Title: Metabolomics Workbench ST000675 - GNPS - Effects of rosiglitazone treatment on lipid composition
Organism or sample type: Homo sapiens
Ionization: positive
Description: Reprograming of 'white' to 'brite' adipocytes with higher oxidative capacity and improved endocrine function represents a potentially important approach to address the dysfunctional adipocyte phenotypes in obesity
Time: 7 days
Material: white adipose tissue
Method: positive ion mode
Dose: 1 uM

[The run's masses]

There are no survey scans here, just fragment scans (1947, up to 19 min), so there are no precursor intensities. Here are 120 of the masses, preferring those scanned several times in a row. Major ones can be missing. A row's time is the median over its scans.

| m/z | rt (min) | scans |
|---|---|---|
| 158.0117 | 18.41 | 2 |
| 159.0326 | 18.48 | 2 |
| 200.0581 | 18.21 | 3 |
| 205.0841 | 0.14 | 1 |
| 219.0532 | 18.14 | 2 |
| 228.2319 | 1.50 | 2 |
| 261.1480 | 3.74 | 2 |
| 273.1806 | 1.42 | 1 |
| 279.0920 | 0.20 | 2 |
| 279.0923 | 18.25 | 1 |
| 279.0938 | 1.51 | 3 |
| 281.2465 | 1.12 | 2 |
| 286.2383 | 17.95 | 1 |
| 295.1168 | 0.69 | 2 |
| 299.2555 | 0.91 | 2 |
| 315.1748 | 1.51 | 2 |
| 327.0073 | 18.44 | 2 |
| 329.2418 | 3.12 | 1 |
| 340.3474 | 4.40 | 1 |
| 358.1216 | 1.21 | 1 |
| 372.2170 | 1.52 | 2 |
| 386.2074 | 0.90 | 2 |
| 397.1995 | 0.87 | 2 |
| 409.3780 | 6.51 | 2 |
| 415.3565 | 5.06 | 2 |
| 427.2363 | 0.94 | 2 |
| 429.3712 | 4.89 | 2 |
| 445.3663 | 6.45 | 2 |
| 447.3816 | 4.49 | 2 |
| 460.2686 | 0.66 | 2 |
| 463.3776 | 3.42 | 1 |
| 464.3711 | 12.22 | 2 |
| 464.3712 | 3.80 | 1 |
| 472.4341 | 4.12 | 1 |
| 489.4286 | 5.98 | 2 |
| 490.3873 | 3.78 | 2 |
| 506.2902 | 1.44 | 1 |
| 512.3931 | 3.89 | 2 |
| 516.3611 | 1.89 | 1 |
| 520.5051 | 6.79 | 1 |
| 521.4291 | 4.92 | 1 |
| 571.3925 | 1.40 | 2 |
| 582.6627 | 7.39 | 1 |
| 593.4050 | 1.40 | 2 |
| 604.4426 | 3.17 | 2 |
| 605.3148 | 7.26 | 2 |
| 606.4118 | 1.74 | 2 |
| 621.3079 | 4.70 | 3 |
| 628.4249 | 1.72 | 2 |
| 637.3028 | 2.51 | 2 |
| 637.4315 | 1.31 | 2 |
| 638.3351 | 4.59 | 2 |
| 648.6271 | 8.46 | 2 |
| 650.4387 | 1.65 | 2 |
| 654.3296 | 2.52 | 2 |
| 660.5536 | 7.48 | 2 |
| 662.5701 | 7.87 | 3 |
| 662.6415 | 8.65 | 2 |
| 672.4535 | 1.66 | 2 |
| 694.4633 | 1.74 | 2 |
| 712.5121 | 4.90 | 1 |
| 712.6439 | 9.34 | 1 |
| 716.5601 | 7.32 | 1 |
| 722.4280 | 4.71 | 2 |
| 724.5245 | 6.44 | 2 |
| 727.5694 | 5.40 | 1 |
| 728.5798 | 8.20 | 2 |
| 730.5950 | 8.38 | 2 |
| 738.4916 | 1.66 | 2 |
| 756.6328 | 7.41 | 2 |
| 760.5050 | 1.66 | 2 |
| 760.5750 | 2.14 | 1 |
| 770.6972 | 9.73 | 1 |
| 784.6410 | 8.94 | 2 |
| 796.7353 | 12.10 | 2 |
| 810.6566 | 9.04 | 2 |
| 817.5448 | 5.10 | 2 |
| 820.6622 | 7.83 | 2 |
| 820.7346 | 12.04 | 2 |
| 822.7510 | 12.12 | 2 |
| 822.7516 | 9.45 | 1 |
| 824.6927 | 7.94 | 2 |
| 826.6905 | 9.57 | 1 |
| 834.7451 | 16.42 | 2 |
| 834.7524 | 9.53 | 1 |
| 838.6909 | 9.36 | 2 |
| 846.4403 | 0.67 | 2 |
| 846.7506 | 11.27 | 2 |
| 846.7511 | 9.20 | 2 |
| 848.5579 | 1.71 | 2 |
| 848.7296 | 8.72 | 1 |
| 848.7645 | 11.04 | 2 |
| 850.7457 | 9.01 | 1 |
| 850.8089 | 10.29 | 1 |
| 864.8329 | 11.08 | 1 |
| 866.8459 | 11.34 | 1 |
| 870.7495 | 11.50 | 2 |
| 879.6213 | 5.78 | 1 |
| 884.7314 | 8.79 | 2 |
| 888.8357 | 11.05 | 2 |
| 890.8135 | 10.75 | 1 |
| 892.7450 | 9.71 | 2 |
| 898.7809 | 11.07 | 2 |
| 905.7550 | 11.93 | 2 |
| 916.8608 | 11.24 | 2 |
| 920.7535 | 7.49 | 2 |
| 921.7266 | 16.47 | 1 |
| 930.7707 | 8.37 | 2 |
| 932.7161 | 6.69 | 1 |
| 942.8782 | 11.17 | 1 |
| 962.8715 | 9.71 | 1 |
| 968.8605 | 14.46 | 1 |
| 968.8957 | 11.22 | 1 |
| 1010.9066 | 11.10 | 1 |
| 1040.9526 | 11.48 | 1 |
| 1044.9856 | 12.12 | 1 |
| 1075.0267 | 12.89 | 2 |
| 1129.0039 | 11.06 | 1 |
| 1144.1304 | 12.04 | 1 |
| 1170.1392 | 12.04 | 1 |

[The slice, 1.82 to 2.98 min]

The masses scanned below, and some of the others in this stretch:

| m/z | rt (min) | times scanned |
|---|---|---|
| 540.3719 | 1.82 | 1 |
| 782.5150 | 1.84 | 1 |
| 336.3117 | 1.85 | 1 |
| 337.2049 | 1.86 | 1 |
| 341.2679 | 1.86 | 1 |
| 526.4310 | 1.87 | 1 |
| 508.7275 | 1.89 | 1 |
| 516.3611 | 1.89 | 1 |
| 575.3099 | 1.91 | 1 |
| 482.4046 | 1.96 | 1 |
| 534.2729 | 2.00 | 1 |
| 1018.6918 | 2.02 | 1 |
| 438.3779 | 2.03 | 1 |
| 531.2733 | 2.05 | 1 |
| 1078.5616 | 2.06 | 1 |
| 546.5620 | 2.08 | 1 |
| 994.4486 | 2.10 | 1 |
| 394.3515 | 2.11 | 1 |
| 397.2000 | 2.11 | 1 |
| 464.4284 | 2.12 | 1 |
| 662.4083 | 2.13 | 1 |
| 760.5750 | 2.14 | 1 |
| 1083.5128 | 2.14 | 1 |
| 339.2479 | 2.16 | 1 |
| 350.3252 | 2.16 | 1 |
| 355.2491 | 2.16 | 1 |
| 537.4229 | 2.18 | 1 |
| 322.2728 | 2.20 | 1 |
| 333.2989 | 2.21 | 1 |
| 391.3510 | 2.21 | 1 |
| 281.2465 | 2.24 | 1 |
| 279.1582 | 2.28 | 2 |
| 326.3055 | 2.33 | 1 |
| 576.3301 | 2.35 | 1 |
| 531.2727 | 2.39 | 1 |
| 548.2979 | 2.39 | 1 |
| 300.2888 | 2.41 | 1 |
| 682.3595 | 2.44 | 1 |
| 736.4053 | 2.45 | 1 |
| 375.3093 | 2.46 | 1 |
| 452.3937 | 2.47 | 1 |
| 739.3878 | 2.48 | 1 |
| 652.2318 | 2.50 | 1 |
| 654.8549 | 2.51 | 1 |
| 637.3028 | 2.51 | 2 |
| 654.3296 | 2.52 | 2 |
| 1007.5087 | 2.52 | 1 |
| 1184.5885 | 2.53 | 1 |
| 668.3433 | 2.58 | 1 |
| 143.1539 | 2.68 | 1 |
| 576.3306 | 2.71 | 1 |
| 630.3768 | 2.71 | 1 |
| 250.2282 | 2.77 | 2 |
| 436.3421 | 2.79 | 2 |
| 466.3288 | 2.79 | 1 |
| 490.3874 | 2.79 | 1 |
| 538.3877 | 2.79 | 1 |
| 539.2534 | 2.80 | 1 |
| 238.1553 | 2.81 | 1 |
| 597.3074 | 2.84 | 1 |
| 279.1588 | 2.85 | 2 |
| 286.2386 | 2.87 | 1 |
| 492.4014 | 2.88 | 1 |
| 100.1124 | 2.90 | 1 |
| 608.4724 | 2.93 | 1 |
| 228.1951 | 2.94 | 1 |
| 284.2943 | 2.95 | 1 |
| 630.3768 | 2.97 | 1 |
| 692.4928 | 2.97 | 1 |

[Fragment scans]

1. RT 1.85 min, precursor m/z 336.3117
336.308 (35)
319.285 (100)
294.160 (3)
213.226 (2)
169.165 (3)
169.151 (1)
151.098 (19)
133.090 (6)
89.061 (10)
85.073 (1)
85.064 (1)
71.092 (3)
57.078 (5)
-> [M+NH4]+ of C18H38O4; a weak lead is Triethylene Glycol Monododecyl Ether, CCCCCCCCCCCCOCCOCCOCCO or something close to it.
Assigned peaks: 151.098 C6H15O4+; 319.285 C18H39O4+; 336.308 C18H42NO4+ (precursor)

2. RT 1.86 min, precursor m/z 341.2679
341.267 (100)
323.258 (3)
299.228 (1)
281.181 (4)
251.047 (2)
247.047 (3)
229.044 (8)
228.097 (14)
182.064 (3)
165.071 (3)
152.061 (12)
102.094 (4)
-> Elutes with scan 1, and together they fit one molecule, C18H38O4, as [M+NH4]+ there and [M+Na]+ here. So this ion is probably C18H38NaO4+.

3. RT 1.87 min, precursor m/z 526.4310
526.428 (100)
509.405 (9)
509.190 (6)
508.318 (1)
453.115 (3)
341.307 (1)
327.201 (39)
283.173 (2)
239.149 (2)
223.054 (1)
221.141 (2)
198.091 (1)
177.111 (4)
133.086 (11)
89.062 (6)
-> Likely formula C27H56O8 ([M+NH4]+, ion C27H60NO8+).
Assigned peaks: 239.149 C10H23O6+; 327.201 C14H31O8+; 509.405 C27H57O8+; 526.428 C27H60NO8+ (precursor)

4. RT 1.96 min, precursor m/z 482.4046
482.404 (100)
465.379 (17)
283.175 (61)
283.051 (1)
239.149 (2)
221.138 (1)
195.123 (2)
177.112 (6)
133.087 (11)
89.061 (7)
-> Likely formula C25H52O7 ([M+NH4]+, ion C25H56NO7+).
Assigned peaks: 283.175 C12H27O7+; 465.379 C25H53O7+; 482.404 C25H56NO7+ (precursor)
Structure candidates for C25H52O7 [M+NH4]+, most likely first: 22% CCCCCCCCCCCCCOCCOCCOCCOCCOCCOCCO; 10% CCCCCCCCCCCC(C)OCCOCCOCCOCCOCCOCCO (in silico); 68% something else

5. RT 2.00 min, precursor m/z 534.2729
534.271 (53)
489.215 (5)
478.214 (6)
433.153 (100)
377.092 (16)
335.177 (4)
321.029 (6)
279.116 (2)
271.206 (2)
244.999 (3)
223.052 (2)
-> Ranked ion formulas (unconfirmed): C29H41KN3O4+ 0.48. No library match.

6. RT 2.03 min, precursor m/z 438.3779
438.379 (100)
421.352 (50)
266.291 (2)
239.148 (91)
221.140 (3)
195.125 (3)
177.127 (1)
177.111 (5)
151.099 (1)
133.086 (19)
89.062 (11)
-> Likely formula C23H48O6 ([M+NH4]+, ion C23H52NO6+).
Assigned peaks: 239.148 C10H23O6+; 421.352 C23H49O6+; 438.379 C23H52NO6+ (precursor)
Structure candidates for C23H48O6 [M+NH4]+, most likely first: 20% 2-[2-[2-[2-(2-tridecoxyethoxy)ethoxy]ethoxy]ethoxy]ethanol, CCCCCCCCCCCCCOCCOCCOCCOCCOCCO; 8% CCCCCCCCCCCC(C)OCCOCCOCCOCCOCCO (in silico); 3% CC(C)CC(C)CCCC(C)CCOCCOCCOCCOCCOCCO; 69% something else

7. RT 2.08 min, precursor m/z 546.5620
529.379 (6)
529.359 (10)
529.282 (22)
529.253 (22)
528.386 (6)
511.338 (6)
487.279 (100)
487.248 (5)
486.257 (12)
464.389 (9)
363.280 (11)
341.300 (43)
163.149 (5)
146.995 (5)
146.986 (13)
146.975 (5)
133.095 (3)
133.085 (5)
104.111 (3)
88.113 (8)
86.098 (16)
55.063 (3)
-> Low-mass fragments fit 163.149 C12H19+, 88.113 C5H14N+, 86.098 C5H12N+. Possible markers: 86.098 (leucine or isoleucine immonium). Formula: undetermined. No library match.

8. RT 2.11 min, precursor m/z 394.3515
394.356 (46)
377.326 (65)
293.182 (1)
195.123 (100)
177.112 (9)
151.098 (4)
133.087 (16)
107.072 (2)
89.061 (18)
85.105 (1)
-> Likely formula C21H44O5 ([M+NH4]+, ion C21H48NO5+).
Assigned peaks: 195.123 C8H19O5+; 377.326 C21H45O5+; 394.356 C21H48NO5+ (precursor)
Structure candidates for C21H44O5 [M+NH4]+, most likely first: 26% 2-[2-[2-(2-tridecoxyethoxy)ethoxy]ethoxy]ethanol, CCCCCCCCCCCCCOCCOCCOCCOCCO; 3% 2-[2-[2-[2-(11-methyldodecoxy)ethoxy]ethoxy]ethoxy]ethanol, CC(C)CCCCCCCCCCOCCOCCOCCOCCO; 71% something else

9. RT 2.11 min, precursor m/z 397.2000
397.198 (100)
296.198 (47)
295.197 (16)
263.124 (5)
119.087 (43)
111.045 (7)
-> Best ion formula, uncertain: C24H29O5+. This spectrum alone may not be enough to confirm it.

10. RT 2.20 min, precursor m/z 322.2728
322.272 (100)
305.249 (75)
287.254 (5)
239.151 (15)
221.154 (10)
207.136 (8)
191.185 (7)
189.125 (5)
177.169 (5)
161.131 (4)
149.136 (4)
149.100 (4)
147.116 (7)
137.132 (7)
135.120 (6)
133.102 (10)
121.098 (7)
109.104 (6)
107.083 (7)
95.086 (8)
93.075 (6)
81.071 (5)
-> Composition C20H36NO2+; not identified further.
Assigned peaks: 81.071 C6H9+; 95.086 C7H11+; 133.102 C10H13+; 137.132 C10H17+; 147.116 C11H15+; 221.154 C14H21O2+; 305.249 C20H33O2+; 322.272 C20H36NO2+ (precursor)

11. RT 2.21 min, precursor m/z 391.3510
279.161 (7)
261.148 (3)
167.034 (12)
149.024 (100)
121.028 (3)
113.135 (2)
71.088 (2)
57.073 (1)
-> Best ion formula, uncertain: C21H47N2O4+. Another ion of the same compound would help confirm this.

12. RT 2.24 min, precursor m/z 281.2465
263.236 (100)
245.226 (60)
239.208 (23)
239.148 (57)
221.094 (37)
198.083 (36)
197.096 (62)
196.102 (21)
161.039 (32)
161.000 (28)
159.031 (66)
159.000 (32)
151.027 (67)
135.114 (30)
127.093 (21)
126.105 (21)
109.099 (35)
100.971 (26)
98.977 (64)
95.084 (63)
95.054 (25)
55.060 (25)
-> Neutral losses: 2 H2O to 245.226. Formula: undetermined. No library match.

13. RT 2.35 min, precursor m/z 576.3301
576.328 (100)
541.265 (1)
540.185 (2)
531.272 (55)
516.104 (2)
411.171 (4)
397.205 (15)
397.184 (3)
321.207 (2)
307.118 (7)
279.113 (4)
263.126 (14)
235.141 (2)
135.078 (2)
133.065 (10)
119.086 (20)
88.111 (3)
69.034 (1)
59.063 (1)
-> Low-mass fragments fit 119.086 C9H11+, 88.111 C5H14N+. Ranked ion formulas (unconfirmed): C35H46NO6+ 0.21. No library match.

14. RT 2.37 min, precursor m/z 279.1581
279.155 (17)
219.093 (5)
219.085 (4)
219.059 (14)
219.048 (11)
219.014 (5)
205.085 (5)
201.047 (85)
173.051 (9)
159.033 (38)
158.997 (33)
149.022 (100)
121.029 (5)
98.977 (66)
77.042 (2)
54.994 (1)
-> Probably not a sample metabolite as such: calcium adduct ion, CaC10H27N2O4+.

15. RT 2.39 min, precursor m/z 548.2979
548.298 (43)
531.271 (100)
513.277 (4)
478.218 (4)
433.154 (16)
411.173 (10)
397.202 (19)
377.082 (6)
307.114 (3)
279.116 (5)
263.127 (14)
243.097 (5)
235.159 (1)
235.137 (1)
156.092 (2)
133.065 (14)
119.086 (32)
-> Likely formula C33H38O6 ([M+NH4]+, ion C33H42NO6+).
Assigned peaks: 119.086 C9H11+; 133.065 C9H9O+; 263.127 C15H19O4+; 279.116 C22H15+; 397.202 C24H29O5+; 531.271 C33H39O6+; 548.298 C33H42NO6+ (precursor)

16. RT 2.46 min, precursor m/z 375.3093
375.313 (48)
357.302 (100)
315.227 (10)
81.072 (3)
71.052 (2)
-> Likely formula C21H42O5 ([M+H]+, ion C21H43O5+).
Assigned peaks: 357.302 C21H41O4+; 375.313 C21H43O5+ (precursor)
Structure candidates for C21H42O5 [M+H]+, most likely first: 20% [3-hydroxy-2,2-bis(hydroxymethyl)propyl] hexadecanoate, CCCCCCCCCCCCCCCC(=O)OCC(CO)(CO)CO; 80% something else

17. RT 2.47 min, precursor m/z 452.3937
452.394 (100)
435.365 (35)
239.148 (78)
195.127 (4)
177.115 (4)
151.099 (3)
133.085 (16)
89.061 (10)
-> Likely formula C24H50O6 ([M+NH4]+, ion C24H54NO6+).
Assigned peaks: 239.148 C10H23O6+; 452.394 C24H54NO6+ (precursor)
Structure candidates for C24H50O6 [M+NH4]+, most likely first: 43% CCCCCCCCCCCCCCOCCOCCOCCOCCOCCO; 5% CCCCCCCCCCCCC(C)OCCOCCOCCOCCOCCO (in silico); 52% something else

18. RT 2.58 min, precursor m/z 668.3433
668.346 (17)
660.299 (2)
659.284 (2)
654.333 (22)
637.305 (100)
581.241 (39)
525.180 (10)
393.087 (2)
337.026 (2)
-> Neutral losses: CH5N to 637.305. Ranked ion formulas (unconfirmed): C30H54NO15+ 0.15. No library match.

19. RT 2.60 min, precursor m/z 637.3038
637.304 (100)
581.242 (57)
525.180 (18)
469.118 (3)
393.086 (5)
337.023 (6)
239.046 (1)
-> Best ion formula, uncertain: C33H51O8P2+. Another ion of the same compound would help confirm this.
Assigned peaks: 393.086 C15H23O8P2+; 469.118 C21H27O8P2+; 525.180 C25H35O8P2+; 581.242 C29H43O8P2+; 637.304 C33H51O8P2+ (precursor)

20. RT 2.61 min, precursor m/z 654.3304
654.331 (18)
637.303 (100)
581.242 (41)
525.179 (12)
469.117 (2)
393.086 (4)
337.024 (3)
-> Best ion formula, uncertain: C33H54NO8P2+.
Assigned peaks: 525.179 C25H35O8P2+; 581.242 C29H43O8P2+; 637.303 C33H51O8P2+; 654.331 C33H54NO8P2+ (precursor)
Structure candidates for C33H50O8P2 [M+NH4]+, most likely first: 38% CC(C)(C)c1ccc(OP2(=O)OCC3(CO2)COP(=O)(Oc2ccc(C(C)(C)C)cc2C(C)(C)C)OC3)c(C(C)(C)C)c1; 62% something else

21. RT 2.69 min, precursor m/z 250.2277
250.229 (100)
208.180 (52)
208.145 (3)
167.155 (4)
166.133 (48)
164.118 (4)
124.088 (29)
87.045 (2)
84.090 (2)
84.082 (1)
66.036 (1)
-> Likely formula C15H27N3 ([M+H]+, ion C15H28N3+).
Assigned peaks: 124.088 C6H10N3+; 164.118 C9H14N3+; 167.155 C10H19N2+; 208.180 C12H22N3+; 250.229 C15H28N3+ (precursor)

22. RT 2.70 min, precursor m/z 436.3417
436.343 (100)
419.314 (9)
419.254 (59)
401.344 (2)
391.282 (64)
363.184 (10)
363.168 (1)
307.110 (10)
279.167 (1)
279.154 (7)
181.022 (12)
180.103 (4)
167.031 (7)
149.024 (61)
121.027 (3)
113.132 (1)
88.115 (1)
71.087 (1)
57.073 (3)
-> Composition C26H46NO4+; not identified further. This scan alone may not settle the call.
Assigned peaks: 149.024 C8H5O3+; 180.103 C10H14NO2+; 391.282 C24H39O4+; 419.314 C26H43O4+; 436.343 C26H46NO4+ (precursor)

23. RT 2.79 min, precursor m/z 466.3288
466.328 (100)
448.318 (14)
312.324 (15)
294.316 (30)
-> Likely formula C23H48NO6P ([M+H]+, ion C23H49NO6P+).
Assigned peaks: 294.316 C20H40N+; 312.324 C20H42NO+; 448.318 C23H47NO5P+; 466.328 C23H49NO6P+ (precursor)

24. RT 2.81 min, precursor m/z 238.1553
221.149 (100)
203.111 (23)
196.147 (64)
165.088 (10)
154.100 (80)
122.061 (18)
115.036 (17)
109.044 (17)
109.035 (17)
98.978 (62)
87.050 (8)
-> Neutral losses: C2H2O to 196.147. Low-mass fragments fit 122.061 C7H8NO+. Formula: undetermined. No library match.

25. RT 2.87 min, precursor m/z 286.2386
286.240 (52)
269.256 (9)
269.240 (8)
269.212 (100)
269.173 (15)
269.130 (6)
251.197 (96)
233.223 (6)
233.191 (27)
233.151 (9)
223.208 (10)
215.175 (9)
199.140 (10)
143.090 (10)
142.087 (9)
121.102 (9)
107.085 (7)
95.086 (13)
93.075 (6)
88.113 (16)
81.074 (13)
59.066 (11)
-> Low-mass fragments fit 142.087 C7H12NO2+, 95.086 C7H11+, 88.113 C5H14N+. Formula: undetermined. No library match.

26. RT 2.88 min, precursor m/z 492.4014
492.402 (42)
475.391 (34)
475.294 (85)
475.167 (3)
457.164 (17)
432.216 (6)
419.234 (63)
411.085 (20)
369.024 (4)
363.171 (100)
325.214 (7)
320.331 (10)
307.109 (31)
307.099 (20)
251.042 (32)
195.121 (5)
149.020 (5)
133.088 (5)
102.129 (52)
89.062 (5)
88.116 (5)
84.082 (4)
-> Best ion formula, uncertain: C30H54NO4+. This spectrum alone may not be enough to confirm it. Much of the strong signal is not assigned to this ion.

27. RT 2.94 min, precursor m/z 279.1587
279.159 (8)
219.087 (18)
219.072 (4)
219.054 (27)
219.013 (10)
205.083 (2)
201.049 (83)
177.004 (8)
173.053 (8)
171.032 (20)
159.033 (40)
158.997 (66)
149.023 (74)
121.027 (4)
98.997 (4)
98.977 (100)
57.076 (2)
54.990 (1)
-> Probably not a sample metabolite as such: calcium adduct ion, CaC10H27N2O4+.

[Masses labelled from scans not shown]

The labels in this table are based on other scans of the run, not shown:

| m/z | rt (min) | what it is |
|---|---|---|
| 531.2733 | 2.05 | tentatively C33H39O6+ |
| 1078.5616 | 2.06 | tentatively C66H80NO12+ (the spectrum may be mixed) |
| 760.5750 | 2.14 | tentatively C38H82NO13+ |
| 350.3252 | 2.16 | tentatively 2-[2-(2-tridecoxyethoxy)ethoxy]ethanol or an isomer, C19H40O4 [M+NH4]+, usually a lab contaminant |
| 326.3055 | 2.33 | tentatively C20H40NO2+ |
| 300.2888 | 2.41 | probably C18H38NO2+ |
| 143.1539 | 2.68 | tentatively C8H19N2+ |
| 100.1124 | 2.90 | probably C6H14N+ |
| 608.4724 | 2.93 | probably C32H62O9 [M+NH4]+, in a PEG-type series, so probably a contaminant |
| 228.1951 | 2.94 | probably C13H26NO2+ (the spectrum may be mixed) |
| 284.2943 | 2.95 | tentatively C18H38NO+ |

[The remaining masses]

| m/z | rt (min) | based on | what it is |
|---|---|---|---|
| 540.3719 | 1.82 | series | probably a PEG-type polymer or detergent, in a series with steps of C2H4O |
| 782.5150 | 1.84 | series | probably a PEG-type polymer or detergent, in a series with steps of C2H4O |
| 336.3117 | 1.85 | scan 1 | tentatively Triethylene Glycol Monododecyl Ether or an isomer, C18H38O4 [M+NH4]+, usually a lab contaminant |
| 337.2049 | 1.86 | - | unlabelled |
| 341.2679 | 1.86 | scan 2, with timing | probably [M+Na]+ of the molecule that gives 336.3117 (tentatively Triethylene Glycol Monododecyl Ether or an isomer), usually a lab contaminant |
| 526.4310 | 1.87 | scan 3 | probably C27H56O8 [M+NH4]+ |
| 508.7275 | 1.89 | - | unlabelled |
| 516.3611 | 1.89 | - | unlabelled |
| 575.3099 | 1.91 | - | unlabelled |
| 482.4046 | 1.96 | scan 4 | probably C25H52O7 [M+NH4]+ |
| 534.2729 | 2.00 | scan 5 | unlabelled |
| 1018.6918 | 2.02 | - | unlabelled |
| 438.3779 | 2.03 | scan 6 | probably C23H48O6 [M+NH4]+ |
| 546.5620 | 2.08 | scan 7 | unlabelled |
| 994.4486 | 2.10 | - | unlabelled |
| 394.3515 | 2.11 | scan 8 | probably C21H44O5 [M+NH4]+ |
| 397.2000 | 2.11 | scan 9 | tentatively C24H29O5+ |
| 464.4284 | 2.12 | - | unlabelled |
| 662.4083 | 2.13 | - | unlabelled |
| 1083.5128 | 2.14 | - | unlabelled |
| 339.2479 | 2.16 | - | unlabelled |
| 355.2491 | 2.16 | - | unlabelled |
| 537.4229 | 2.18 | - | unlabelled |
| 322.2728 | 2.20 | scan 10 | C20H36NO2+ |
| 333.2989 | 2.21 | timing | probably [M+H]+ of the molecule that gives 350.3252 (tentatively 2-[2-(2-tridecoxyethoxy)ethoxy]ethanol or an isomer), usually a lab contaminant |
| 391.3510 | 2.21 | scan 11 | tentatively C21H47N2O4+ |
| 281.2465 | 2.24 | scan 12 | unlabelled |
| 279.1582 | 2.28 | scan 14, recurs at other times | probably a calcium adduct ion (perhaps background, or a peak's tail) |
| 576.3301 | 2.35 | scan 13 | unlabelled |
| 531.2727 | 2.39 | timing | probably [M+H]+ of the molecule that gives 548.2979 (C33H38O6) |
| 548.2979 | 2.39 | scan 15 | probably C33H38O6 [M+NH4]+ |
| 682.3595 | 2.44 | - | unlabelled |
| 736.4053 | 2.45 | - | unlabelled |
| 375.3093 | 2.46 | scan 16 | probably C21H42O5 [M+H]+ |
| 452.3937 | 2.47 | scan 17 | probably C24H50O6 [M+NH4]+ |
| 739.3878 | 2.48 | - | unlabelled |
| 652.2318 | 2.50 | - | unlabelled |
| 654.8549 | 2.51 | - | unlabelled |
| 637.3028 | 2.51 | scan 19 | tentatively C33H51O8P2+ |
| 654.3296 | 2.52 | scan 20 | tentatively C33H54NO8P2+ |
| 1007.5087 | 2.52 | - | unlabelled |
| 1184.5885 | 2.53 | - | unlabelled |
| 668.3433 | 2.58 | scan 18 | unlabelled |
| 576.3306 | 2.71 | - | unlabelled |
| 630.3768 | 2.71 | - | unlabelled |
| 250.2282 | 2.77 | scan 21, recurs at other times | probably C15H27N3 [M+H]+ (perhaps background, or a peak's tail) |
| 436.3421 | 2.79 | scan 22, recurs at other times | probably C26H46NO4+ (perhaps background, or a peak's tail) |
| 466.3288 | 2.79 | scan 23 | probably C23H48NO6P [M+H]+ |
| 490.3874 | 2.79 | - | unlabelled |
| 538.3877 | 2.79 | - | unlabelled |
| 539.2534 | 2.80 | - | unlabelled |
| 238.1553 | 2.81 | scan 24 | unlabelled |
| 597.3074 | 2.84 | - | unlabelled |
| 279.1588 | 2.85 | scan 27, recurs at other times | probably a calcium adduct ion (perhaps background, or a peak's tail) |
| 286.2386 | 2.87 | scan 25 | unlabelled |
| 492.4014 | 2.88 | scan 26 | tentatively C30H54NO4+ (the spectrum may be mixed) |
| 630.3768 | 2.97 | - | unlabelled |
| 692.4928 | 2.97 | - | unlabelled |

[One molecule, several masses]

- At 1.85 min, 2 masses probably come from one molecule, tentatively Triethylene Glycol Monododecyl Ether or an isomer (C18H38O4), usually a lab contaminant: 336.3117 [M+NH4]+ and 341.2679 [M+Na]+.
- At 2.16 min, 2 masses probably come from one molecule, tentatively 2-[2-(2-tridecoxyethoxy)ethoxy]ethanol or an isomer (C19H40O4), usually a lab contaminant: 350.3252 [M+NH4]+ and 333.2989 [M+H]+.
- At 2.39 min, 2 masses probably come from one molecule, C33H38O6: 548.2979 [M+NH4]+ and 531.2727 [M+H]+.